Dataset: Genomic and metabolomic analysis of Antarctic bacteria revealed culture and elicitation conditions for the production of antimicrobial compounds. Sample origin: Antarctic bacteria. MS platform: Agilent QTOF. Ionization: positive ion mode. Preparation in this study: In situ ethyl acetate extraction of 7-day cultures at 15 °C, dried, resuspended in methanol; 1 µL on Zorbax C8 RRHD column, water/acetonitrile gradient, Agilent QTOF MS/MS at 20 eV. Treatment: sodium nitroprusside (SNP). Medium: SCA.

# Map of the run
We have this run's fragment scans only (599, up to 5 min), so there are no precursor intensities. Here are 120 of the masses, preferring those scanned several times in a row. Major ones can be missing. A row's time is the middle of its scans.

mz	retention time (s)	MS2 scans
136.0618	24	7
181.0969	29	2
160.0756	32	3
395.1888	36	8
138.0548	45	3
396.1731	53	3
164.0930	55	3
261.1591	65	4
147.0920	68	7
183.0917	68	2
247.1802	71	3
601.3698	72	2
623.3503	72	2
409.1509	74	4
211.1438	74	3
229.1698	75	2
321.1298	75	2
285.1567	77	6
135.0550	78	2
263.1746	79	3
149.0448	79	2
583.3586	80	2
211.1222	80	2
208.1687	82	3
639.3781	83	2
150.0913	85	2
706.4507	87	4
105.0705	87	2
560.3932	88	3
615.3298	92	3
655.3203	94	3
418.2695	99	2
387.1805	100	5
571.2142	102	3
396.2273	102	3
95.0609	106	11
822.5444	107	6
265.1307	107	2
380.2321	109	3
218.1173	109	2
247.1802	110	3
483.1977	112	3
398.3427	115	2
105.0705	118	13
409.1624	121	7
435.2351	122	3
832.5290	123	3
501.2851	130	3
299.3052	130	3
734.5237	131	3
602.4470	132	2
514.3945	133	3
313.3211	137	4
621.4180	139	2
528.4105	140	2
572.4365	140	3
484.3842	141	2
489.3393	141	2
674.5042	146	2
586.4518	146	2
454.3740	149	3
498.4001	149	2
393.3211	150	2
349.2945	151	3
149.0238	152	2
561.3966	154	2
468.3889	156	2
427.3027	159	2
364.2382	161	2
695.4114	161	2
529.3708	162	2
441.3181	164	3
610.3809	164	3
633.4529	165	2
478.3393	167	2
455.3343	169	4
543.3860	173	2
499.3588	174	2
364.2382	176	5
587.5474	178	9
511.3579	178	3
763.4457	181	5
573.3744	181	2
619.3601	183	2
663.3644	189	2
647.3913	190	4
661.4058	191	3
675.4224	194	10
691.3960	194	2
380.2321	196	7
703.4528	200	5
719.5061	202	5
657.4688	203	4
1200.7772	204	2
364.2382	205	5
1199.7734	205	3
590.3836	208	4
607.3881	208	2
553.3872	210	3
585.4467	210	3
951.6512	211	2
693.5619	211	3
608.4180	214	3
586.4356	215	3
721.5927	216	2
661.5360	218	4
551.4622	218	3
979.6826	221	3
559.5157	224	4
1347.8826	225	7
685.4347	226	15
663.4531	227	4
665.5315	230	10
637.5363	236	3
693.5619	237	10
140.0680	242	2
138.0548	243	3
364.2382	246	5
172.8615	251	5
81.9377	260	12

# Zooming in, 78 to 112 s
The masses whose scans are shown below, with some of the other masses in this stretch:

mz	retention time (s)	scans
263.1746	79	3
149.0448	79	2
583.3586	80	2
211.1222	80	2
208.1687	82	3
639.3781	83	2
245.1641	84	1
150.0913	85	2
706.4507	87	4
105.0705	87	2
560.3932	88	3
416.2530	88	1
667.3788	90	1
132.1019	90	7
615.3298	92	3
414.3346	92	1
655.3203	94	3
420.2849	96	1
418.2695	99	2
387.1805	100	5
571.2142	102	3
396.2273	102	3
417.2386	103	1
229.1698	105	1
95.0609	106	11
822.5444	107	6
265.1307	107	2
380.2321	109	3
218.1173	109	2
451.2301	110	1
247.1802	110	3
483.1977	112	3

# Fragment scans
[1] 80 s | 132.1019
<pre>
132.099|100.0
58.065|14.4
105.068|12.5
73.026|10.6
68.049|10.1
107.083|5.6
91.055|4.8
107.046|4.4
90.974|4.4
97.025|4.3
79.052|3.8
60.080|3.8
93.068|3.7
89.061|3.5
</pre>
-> Fragments with one fitting formula: 89.061 C4H9O2+, 60.080 C3H10N+, 58.065 C3H8N+. Possible markers: 89.061 (polyethylene glycol unit).

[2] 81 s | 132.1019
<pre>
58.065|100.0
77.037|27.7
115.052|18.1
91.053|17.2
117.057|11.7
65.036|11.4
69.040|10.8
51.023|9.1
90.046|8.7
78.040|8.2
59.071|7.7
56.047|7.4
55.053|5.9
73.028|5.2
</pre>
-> The ion is C6H14NO2+. This scan alone may not settle the call.
Peaks:
- m/z 73.028 C3H5O2+
- m/z 58.065 C3H8N+
- m/z 55.053 C4H7+
- m/z 51.023 C4H3+

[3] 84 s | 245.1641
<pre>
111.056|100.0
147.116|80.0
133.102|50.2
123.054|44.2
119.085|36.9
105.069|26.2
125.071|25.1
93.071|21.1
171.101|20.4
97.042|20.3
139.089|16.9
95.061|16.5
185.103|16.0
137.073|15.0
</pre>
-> Candidate ion formulas, none certain: C15H21N2O+ 0.68. Top candidate: [M+H]+ of C15H20N2O. Under C15H21N2O+: assigned ions: 147.116 C11H15+, 133.102 C10H13+, 125.071 C6H9N2O+, 123.054 C6H7N2O+, 119.085 C9H11+, 111.056 C5H7N2O+, 105.069 C8H9+, 95.061 C5H7N2+, 93.071 C7H9+.

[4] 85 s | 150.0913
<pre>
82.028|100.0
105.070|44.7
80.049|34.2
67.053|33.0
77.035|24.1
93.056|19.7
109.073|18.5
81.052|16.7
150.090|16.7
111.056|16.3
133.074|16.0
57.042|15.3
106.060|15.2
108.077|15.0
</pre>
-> The ion is C9H12NO+.
Peaks:
- m/z 150.090 C9H12NO+ precursor
- m/z 105.070 C8H9+
- m/z 82.028 C4H4NO+
- m/z 80.049 C5H6N+
- m/z 67.053 C5H7+
Chance of each structure for C9H11NO [M+H]+:
- 3,4-Dihydro-5-(5-methyl-2-furanyl)-2H-pyrrole, Cc1ccc(C2=NCCC2)o1: 5%
- 5-acetyl-2,3-dihydro-1H-pyrrolizine, CC(=O)c1ccc2n1CCC2: 5%
- none of these: 90%

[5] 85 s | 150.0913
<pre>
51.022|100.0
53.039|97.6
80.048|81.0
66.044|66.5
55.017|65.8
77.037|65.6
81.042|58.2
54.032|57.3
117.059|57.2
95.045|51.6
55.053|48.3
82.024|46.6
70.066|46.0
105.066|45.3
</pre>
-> The ion is C9H12NO+.
Peaks:
- m/z 80.048 C5H6N+
- m/z 77.037 C6H5+
- m/z 70.066 C4H8N+
- m/z 55.053 C4H7+
- m/z 55.017 C3H3O+
- m/z 54.032 C3H4N+
- m/z 53.039 C4H5+
- m/z 51.022 C4H3+

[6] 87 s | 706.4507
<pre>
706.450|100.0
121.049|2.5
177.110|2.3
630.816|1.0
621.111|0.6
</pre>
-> Tentative composition C39H64NO10+. This scan alone may not settle the call.

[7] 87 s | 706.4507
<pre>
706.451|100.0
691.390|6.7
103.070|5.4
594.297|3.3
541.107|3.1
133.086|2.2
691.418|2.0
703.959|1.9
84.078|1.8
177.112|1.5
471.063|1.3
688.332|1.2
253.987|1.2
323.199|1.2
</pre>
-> Tentative composition C39H64NO10+. This scan alone may not settle the call.

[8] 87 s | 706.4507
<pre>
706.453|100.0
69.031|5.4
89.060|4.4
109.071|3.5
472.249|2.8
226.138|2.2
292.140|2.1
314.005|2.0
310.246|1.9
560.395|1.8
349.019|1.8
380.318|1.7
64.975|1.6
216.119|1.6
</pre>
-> Tentative composition C39H64NO10+. This scan alone may not settle the call.

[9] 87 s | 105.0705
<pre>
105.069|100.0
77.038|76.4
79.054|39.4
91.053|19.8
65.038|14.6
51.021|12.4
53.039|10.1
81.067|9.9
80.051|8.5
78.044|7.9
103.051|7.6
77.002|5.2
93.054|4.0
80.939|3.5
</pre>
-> The ion is C8H9+.
Peaks:
- m/z 105.069 C8H9+ precursor
- m/z 91.053 C7H7+
- m/z 79.054 C6H7+
- m/z 77.038 C6H5+
- m/z 65.038 C5H5+
- m/z 53.039 C4H5+
- m/z 51.021 C4H3+

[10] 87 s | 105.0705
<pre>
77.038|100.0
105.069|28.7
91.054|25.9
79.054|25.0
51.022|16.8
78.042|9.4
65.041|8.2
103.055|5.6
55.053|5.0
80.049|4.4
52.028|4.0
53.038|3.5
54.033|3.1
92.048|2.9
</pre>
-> The ion is C8H9+.
Peaks:
- m/z 105.069 C8H9+ precursor
- m/z 91.054 C7H7+
- m/z 79.054 C6H7+
- m/z 77.038 C6H5+
- m/z 55.053 C4H7+
- m/z 51.022 C4H3+

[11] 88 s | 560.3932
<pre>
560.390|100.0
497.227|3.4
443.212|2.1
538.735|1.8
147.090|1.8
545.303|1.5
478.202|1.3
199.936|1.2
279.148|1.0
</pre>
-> Tentative composition C33H54NO6+. This scan alone may not settle the call.

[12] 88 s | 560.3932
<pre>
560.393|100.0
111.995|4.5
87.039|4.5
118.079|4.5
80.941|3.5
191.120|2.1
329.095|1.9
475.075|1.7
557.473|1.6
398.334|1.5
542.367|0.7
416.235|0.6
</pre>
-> Tentative composition C33H54NO6+. This scan alone may not settle the call.

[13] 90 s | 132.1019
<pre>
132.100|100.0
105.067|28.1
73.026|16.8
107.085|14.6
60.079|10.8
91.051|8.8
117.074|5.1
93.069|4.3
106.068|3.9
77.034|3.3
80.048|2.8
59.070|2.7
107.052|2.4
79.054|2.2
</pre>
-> The ion is C6H14NO2+. This scan alone may not settle the call.

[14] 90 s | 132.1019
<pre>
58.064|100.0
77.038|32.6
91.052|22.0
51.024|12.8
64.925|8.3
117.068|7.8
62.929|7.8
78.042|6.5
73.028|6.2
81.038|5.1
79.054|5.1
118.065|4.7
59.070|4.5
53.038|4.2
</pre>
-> Ion C6H14NO2+, likely [M+H]+ of C6H13NO2; structure open. This scan alone may not settle the call.
Peaks:
- m/z 79.054 C6H7+
- m/z 73.028 C3H5O2+
- m/z 58.064 C3H8N+
- m/z 53.038 C4H5+
- m/z 51.024 C4H3+

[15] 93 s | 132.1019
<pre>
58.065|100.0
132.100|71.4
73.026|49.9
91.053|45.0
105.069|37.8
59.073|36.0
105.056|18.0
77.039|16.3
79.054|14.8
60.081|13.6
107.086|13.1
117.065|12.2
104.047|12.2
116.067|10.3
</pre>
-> The ion is C6H14NO2+.

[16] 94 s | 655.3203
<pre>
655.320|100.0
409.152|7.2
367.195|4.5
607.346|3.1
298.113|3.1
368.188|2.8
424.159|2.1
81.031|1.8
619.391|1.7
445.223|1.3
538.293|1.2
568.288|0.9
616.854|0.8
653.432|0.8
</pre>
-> No confident match or formula.

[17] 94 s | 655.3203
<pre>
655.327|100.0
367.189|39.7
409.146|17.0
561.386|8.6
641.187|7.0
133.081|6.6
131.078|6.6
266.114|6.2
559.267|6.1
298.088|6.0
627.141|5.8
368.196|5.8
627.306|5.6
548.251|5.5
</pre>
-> Unassigned.

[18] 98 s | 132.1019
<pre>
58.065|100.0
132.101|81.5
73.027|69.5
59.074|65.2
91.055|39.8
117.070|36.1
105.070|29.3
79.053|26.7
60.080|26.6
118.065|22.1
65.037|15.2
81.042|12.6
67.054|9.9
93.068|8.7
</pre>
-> Ion C6H14NO2+, likely [M+H]+ of C6H13NO2; structure open.
Peaks:
- m/z 132.101 C6H14NO2+ precursor
- m/z 79.053 C6H7+
- m/z 73.027 C3H5O2+
- m/z 67.054 C5H7+
- m/z 65.037 C5H5+
- m/z 58.065 C3H8N+

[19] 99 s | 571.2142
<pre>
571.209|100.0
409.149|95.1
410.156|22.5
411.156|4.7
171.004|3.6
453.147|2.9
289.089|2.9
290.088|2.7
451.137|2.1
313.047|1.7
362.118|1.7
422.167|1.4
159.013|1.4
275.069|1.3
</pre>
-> Candidate ion formulas, none certain: C28H36NaO11+ 0.16.

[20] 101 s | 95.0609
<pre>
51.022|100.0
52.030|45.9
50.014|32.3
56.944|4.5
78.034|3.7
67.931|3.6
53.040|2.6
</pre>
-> Ion C5H7N2+, likely [M+H]+ of C5H6N2; structure open.
Peaks:
- m/z 51.022 C4H3+

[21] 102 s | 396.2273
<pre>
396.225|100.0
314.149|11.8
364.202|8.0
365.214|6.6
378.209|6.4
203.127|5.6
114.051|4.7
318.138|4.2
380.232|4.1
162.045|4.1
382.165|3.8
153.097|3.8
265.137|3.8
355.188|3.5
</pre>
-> Losses from the precursor: CH4O to 364.202.

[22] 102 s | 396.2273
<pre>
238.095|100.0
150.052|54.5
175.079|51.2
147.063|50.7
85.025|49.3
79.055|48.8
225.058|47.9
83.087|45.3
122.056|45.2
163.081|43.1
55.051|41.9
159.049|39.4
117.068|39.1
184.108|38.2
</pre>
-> Fragments with one fitting formula: 83.087 C6H11+, 79.055 C6H7+.

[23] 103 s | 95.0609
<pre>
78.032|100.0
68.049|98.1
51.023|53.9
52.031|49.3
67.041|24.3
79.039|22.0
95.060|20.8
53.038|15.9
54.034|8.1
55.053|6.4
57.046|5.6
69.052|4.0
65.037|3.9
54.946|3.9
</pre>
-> The ion is C5H7N2+.
Peaks:
- m/z 95.060 C5H7N2+ precursor
- m/z 78.032 C5H4N+
- m/z 68.049 C4H6N+
- m/z 57.046 C2H5N2+
- m/z 55.053 C4H7+
- m/z 53.038 C4H5+
- m/z 51.023 C4H3+

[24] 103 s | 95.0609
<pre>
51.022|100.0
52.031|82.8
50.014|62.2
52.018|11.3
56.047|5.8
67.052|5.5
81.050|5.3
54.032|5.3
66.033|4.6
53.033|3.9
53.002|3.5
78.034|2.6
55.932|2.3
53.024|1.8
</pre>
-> Tentative composition C5H7N2+.
Peaks:
- m/z 66.033 C4H4N+
- m/z 54.032 C3H4N+
- m/z 51.022 C4H3+

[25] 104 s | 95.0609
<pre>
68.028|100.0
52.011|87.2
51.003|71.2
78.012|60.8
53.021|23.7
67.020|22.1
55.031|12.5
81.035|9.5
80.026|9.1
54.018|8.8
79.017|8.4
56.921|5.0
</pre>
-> Tentative composition C5H7N2+. This scan alone may not settle the call. Some main peaks are unassigned, so the spectrum may be mixed.

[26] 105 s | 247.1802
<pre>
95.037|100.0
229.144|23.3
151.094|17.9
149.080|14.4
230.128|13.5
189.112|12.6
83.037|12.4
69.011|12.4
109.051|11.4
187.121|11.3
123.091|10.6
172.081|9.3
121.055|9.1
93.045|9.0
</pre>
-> Candidate ion formulas, none certain: C15H23N2O+ 0.22.

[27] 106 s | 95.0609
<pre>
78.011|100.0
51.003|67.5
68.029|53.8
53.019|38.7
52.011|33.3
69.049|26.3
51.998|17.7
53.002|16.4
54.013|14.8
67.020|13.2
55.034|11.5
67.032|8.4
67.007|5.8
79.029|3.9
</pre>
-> The ion is C5H7N2+. This scan alone may not settle the call. Some main peaks are unassigned, so the spectrum may be mixed.

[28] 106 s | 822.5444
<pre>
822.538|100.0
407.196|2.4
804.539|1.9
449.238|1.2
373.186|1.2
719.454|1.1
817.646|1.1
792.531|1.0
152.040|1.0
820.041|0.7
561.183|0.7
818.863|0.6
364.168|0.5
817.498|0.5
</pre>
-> Losses from the precursor: H2O to 804.539, CH2O to 792.531.

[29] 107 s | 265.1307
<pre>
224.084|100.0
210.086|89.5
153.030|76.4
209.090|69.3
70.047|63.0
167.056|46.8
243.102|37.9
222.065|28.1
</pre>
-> Tentative composition C15H18N2NaO+. This ion alone may not settle the call.

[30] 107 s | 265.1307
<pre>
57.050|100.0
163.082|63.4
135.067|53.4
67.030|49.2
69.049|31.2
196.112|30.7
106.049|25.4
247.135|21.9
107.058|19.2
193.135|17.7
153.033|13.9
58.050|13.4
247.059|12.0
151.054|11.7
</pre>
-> Tentative composition C15H18N2NaO+. This ion alone may not settle the call.

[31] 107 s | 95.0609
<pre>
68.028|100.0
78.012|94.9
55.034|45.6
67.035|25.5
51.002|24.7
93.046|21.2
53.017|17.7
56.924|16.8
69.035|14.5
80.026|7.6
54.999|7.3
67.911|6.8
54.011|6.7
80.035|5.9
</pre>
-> The ion is C5H7N2+. This scan alone may not settle the call. Some main peaks are unassigned, so the spectrum may be mixed.

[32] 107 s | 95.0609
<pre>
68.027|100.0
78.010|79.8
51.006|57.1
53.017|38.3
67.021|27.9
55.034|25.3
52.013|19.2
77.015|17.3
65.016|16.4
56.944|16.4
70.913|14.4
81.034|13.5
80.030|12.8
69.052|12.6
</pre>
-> The ion is C5H7N2+. This scan alone may not settle the call. Some main peaks are unassigned, so the spectrum may be mixed.

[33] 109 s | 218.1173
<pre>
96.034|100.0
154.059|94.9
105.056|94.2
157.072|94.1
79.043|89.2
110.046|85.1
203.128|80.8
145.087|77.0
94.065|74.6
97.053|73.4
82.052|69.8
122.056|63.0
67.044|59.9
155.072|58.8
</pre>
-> Tentative composition C13H16NO2+. Some main peaks are unassigned, so the spectrum may be mixed.

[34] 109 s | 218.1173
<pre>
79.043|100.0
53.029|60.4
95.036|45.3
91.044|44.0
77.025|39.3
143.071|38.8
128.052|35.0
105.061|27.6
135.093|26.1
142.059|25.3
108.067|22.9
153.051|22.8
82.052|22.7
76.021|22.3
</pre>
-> Tentative composition C13H16NO2+. Some main peaks are unassigned, so the spectrum may be mixed.

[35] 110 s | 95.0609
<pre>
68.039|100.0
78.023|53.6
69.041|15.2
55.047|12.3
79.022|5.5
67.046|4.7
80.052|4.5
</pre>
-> The ion is C5H7N2+. This scan alone may not settle the call. Some main peaks are unassigned, so the spectrum may be mixed.

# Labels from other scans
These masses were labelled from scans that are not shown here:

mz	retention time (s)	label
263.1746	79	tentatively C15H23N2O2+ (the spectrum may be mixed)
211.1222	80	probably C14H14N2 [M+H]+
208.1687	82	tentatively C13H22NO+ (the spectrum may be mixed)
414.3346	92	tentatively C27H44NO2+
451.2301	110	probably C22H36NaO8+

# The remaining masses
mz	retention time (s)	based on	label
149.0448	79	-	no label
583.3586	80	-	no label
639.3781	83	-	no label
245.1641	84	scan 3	no label
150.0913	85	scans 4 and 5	C9H12NO+
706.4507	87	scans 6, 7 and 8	tentatively C39H64NO10+
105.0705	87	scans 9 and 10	C8H9+
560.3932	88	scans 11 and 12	tentatively C33H54NO6+
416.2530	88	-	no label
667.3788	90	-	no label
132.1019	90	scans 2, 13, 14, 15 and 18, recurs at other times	probably C6H13NO2 [M+H]+ (perhaps background, or a peak's tail)
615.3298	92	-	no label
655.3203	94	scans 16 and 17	no label
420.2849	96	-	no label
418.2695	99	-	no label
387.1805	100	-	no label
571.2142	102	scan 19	no label
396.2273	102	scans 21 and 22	no label
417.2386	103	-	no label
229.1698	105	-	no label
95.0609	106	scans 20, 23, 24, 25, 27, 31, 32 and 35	probably C5H6N2 [M+H]+
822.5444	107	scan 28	no label
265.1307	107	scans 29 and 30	tentatively C15H18N2NaO+
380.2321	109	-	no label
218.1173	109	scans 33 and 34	tentatively C13H16NO2+ (the spectrum may be mixed)
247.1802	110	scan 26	no label
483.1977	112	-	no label